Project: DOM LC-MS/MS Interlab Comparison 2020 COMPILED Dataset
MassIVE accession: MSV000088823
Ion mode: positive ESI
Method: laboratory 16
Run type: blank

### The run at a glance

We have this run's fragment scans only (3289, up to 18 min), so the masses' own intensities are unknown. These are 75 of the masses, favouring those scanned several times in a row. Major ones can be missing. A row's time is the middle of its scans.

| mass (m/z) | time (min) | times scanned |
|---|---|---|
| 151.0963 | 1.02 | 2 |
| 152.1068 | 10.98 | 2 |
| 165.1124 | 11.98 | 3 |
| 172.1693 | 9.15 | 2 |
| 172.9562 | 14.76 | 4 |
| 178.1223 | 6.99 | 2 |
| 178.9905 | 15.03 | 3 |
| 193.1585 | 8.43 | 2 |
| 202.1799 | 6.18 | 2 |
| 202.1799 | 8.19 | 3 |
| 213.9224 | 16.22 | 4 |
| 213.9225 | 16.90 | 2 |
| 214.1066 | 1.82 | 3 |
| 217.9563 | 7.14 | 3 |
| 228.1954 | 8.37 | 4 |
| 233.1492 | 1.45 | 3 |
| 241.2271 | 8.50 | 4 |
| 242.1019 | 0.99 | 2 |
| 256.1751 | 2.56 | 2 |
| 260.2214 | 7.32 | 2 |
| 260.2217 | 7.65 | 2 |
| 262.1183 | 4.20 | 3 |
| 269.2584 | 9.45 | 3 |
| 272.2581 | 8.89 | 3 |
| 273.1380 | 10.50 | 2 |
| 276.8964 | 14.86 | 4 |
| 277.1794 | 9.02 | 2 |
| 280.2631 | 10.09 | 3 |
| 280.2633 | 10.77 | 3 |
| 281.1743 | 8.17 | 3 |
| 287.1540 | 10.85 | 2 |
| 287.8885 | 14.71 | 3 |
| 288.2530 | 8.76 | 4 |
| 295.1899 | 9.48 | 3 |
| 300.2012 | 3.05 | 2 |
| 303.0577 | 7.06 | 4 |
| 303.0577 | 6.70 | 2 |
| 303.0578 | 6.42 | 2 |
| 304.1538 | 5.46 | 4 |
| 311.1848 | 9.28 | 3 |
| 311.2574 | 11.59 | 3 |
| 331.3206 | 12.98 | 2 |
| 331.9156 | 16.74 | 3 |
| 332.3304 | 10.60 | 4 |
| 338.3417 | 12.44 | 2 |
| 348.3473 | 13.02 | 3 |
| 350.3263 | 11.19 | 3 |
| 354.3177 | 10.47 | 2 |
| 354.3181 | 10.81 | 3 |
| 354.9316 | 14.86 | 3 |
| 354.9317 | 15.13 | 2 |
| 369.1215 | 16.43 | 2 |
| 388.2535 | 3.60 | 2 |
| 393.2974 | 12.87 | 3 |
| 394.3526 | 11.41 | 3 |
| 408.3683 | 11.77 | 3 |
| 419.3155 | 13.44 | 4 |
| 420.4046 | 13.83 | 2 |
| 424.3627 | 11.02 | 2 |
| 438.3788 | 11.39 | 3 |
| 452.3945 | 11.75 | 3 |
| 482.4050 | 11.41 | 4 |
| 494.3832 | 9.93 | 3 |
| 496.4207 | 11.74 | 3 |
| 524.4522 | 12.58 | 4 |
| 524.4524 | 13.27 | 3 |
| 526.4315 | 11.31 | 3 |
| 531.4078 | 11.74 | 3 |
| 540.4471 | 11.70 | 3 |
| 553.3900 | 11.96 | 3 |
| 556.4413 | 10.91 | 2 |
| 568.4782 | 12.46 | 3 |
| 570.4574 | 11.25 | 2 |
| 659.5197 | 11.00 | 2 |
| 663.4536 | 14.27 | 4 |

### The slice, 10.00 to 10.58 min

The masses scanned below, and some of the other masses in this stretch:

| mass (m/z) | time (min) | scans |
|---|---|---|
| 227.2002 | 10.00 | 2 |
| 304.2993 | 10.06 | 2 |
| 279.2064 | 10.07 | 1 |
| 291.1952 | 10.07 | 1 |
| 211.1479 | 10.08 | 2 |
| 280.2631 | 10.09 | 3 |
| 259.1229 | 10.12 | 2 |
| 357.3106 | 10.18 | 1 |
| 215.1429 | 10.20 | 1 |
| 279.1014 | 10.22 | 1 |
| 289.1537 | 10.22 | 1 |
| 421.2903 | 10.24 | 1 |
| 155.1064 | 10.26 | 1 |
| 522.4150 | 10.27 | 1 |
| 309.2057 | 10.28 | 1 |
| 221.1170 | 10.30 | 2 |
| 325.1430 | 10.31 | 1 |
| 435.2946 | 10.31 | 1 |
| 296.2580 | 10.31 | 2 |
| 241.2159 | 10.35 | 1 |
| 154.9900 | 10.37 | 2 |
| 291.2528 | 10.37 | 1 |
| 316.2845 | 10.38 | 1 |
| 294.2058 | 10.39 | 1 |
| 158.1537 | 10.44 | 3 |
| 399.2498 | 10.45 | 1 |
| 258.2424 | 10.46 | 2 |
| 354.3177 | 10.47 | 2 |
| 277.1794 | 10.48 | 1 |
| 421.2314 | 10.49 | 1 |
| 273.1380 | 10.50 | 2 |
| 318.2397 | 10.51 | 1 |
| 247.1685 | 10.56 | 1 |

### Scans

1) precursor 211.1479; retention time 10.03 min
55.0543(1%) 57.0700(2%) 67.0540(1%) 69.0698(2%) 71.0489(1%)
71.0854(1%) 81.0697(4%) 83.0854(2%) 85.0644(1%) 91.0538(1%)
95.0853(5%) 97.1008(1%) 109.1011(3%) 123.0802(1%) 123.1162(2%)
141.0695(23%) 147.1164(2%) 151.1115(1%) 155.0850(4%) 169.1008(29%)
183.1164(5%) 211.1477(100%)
Assigned product ions: 169.1008 C13H13+, 141.0695 C11H9+. Ion formula C16H19+; adduct and structure open. Estimated probability 0.96.

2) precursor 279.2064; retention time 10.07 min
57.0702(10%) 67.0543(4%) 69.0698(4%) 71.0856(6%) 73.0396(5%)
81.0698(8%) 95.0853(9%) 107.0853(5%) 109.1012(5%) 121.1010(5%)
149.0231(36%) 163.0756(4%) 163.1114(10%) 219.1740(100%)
Peaks explained: 219.1740 C15H23O+, 163.1114 C11H15O+, 95.0853 C7H11+, 57.0702 C4H9+. Likely formula C16H26N2O2 ([M+H]+, ion C16H27N2O2+). Estimated probability 0.93. Likely class: Benzene and substituted derivatives.
Ranked candidates for C16H26N2O2 [M+H]+:
  (3,5-ditert-butyl-4-hydroxyphenyl)methylurea, CC(C)(C)c1cc(CNC(N)=O)cc(C(C)(C)C)c1O: 0.26
  CN(Cc1cc(C(C)(C)C)c(O)c(C(C)(C)C)c1)N=O (in silico): 0.12
  none of these: 0.62

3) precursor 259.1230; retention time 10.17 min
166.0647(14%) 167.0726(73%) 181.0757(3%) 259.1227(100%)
Peaks explained: 181.0757 C12H9N2+, 166.0647 C12H8N+. Likely formula C18H14N2 ([M+H]+, ion C18H15N2+). Estimated probability 0.99. Likely class: Indoles and derivatives.
Ranked candidates for C18H14N2 [M+H]+:
  N-phenylcarbazol-9-amine, c1ccc(Nn2c3ccccc3c3ccccc32)cc1: 0.39
  none of these: 0.61

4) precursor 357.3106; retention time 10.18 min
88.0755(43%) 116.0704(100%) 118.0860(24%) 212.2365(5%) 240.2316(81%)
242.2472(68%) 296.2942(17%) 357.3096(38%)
Fragments: 240.2316 C15H30NO+, 116.0704 C5H10NO2+. Ion formula C20H41N2O3+; adduct and structure open. Estimated probability 0.94.

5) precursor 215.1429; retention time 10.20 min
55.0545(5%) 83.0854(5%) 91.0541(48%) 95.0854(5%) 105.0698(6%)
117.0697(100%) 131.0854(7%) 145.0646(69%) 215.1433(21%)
Peaks explained: 145.0646 C10H9O+, 117.0697 C9H9+. Ion formula C15H19O+; adduct and structure open. Estimated probability 1.00.

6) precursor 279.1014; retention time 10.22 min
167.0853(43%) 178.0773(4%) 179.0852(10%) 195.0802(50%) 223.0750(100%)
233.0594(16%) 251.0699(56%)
Fragment formulas: 251.0699 C16H11O3+, 223.0750 C15H11O2+. Ion formula C18H15O3+; adduct and structure open. Estimated probability 1.00.

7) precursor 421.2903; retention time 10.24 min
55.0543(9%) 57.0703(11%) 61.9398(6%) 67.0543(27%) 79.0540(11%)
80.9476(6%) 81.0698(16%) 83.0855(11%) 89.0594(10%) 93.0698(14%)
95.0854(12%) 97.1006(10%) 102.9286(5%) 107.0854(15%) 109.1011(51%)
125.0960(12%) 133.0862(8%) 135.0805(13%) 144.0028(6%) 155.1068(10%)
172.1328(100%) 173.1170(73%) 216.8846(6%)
Ranked ion formulas (unconfirmed): C20H41N2O7+, score 0.52. If C20H41N2O7+: peaks explained: 173.1170 C9H17O3+, 172.1328 C9H18NO2+, 109.1011 C8H13+, 67.0543 C5H7+. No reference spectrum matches.

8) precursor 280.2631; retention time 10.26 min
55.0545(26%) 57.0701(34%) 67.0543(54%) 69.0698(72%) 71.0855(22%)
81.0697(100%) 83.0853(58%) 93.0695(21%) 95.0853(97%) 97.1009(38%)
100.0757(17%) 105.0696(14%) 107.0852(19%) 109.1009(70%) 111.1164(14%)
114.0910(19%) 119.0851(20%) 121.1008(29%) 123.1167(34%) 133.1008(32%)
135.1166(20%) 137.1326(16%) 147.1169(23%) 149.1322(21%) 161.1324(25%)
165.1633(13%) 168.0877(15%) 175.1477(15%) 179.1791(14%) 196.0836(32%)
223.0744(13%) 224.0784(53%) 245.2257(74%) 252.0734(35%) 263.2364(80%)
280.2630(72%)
Losses from the precursor: NH3 to 263.2364, H2O + NH3 to 245.2257. Peaks explained: 263.2364 C18H31O+, 95.0853 C7H11+, 81.0697 C6H9+. Tentatively the lipid FA 18:2 amide (C18H33NO, [M+H]+). Estimated probability 0.65.

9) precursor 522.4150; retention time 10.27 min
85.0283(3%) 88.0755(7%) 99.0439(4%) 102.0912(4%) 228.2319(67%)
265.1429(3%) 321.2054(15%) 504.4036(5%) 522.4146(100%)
Assigned ions: 321.2054 C19H29O4+, 228.2319 C14H30NO+, 88.0755 C4H10NO+. Tentative composition C31H56NO5+. Estimated probability 0.64.

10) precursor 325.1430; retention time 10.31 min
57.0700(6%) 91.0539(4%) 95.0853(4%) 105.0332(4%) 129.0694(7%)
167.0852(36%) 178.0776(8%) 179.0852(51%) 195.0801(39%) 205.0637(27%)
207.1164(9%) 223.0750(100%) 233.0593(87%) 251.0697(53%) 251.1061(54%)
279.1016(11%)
Assigned ions: 251.1061 C17H15O2+, 251.0697 C16H11O3+, 223.0750 C15H11O2+, 179.0852 C14H11+. Ion formula C20H21O4+; adduct and structure open. Estimated probability 0.99.

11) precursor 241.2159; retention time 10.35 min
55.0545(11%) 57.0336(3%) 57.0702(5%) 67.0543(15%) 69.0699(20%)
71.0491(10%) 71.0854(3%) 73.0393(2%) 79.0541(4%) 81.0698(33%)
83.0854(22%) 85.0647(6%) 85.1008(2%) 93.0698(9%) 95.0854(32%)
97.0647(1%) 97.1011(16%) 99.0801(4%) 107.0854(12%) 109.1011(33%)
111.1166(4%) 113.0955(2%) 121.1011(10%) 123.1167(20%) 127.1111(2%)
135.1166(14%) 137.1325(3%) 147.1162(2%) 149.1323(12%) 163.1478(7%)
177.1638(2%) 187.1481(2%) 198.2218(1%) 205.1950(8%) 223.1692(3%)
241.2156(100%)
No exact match. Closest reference: FA 18:1 ([M+H]+ 283.2632), shifted by -42.0470 (-C3H6). Formula C15H28O2, [M+H]+. Suggests C3H6 fewer (shorter chain).

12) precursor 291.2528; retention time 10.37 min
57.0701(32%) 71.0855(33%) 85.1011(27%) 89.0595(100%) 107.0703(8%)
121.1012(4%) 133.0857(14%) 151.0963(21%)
Assigned ions: 71.0855 C5H11+, 57.0701 C4H9+. Tentatively 2-[2-(2-decoxyethoxy)ethoxy]ethanol, CCCCCCCCCCOCCOCCOCCO or a related isomer (C16H34O4, [M+H]+). Estimated probability 0.53. Likely class: Organooxygen compounds.

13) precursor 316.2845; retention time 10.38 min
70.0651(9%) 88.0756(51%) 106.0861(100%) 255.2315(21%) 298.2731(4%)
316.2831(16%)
Assigned ions: 106.0861 C4H12NO2+, 88.0756 C4H10NO+. [M+H]+ of C18H37NO3; probably N,N-bis(2-hydroxyethyl)tetradecanamide, CCCCCCCCCCCCCC(=O)N(CCO)CCO or a near isomer. Estimated probability 0.73. Likely class: Fatty Acyls.

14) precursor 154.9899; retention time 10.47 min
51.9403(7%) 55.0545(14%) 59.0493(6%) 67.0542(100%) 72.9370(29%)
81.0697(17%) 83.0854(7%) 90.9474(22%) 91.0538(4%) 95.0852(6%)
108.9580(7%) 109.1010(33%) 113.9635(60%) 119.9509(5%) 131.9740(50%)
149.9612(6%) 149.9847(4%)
Probably not a sample metabolite as such: iron adduct ion, FeC4H7N2O+. Estimated probability 0.96.

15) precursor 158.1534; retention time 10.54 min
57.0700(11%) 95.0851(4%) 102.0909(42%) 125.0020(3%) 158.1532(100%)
Assigned ions: 102.0909 C5H12NO+, 95.0851 C7H11+, 57.0700 C4H9+. Likely formula C9H19NO ([M+H]+, ion C9H20NO+). Estimated probability 0.95.

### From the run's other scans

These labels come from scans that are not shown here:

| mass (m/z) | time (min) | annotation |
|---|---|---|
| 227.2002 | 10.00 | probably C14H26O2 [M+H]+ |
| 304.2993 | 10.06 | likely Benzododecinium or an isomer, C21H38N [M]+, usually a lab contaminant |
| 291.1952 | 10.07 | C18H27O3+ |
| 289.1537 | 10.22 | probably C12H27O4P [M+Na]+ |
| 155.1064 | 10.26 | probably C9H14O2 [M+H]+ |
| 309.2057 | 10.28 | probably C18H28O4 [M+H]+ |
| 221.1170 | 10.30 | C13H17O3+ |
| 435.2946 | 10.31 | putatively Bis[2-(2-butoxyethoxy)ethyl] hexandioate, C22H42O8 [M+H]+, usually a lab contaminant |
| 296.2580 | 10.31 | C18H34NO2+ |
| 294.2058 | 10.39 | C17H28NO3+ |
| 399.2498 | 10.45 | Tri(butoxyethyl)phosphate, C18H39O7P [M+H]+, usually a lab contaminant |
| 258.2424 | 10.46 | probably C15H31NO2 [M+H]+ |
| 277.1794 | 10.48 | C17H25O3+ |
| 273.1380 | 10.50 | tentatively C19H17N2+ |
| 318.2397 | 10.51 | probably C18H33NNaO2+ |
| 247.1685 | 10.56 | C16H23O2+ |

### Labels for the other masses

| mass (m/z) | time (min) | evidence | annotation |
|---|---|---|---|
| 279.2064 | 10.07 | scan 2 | probably C16H26N2O2 [M+H]+ |
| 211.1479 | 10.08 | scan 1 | C16H19+ |
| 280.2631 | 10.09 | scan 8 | tentatively FA 18:2 amide, C18H33NO [M+H]+ |
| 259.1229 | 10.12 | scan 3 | probably C18H14N2 [M+H]+ |
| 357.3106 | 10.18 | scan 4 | C20H41N2O3+ |
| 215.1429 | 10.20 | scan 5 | C15H19O+ |
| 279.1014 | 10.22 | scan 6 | C18H15O3+ |
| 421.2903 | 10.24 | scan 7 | unknown |
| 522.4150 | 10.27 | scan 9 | tentatively C31H56NO5+ |
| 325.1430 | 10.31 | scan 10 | C20H21O4+ |
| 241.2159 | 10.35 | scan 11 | probably C15H28O2 [M+H]+ |
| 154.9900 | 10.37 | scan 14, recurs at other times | probably an iron adduct ion (perhaps background, or a peak's tail) |
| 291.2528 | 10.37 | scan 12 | tentatively 2-[2-(2-decoxyethoxy)ethoxy]ethanol or an isomer, C16H34O4 [M+H]+, usually a lab contaminant |
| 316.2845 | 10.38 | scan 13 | likely N,N-bis(2-hydroxyethyl)tetradecanamide or an isomer, C18H37NO3 [M+H]+, usually a lab contaminant |
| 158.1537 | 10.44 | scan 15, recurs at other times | probably C9H19NO [M+H]+ (perhaps background, or a peak's tail) |
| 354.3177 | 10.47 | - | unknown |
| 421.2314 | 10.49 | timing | probably [M+Na]+ of the molecule that gives 399.2498 (Tri(butoxyethyl)phosphate), usually a lab contaminant |

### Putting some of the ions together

- At 10.45 min, 2 masses probably come from one molecule, Tri(butoxyethyl)phosphate (C18H39O7P), usually a lab contaminant: 399.2498 [M+H]+ and 421.2314 [M+Na]+.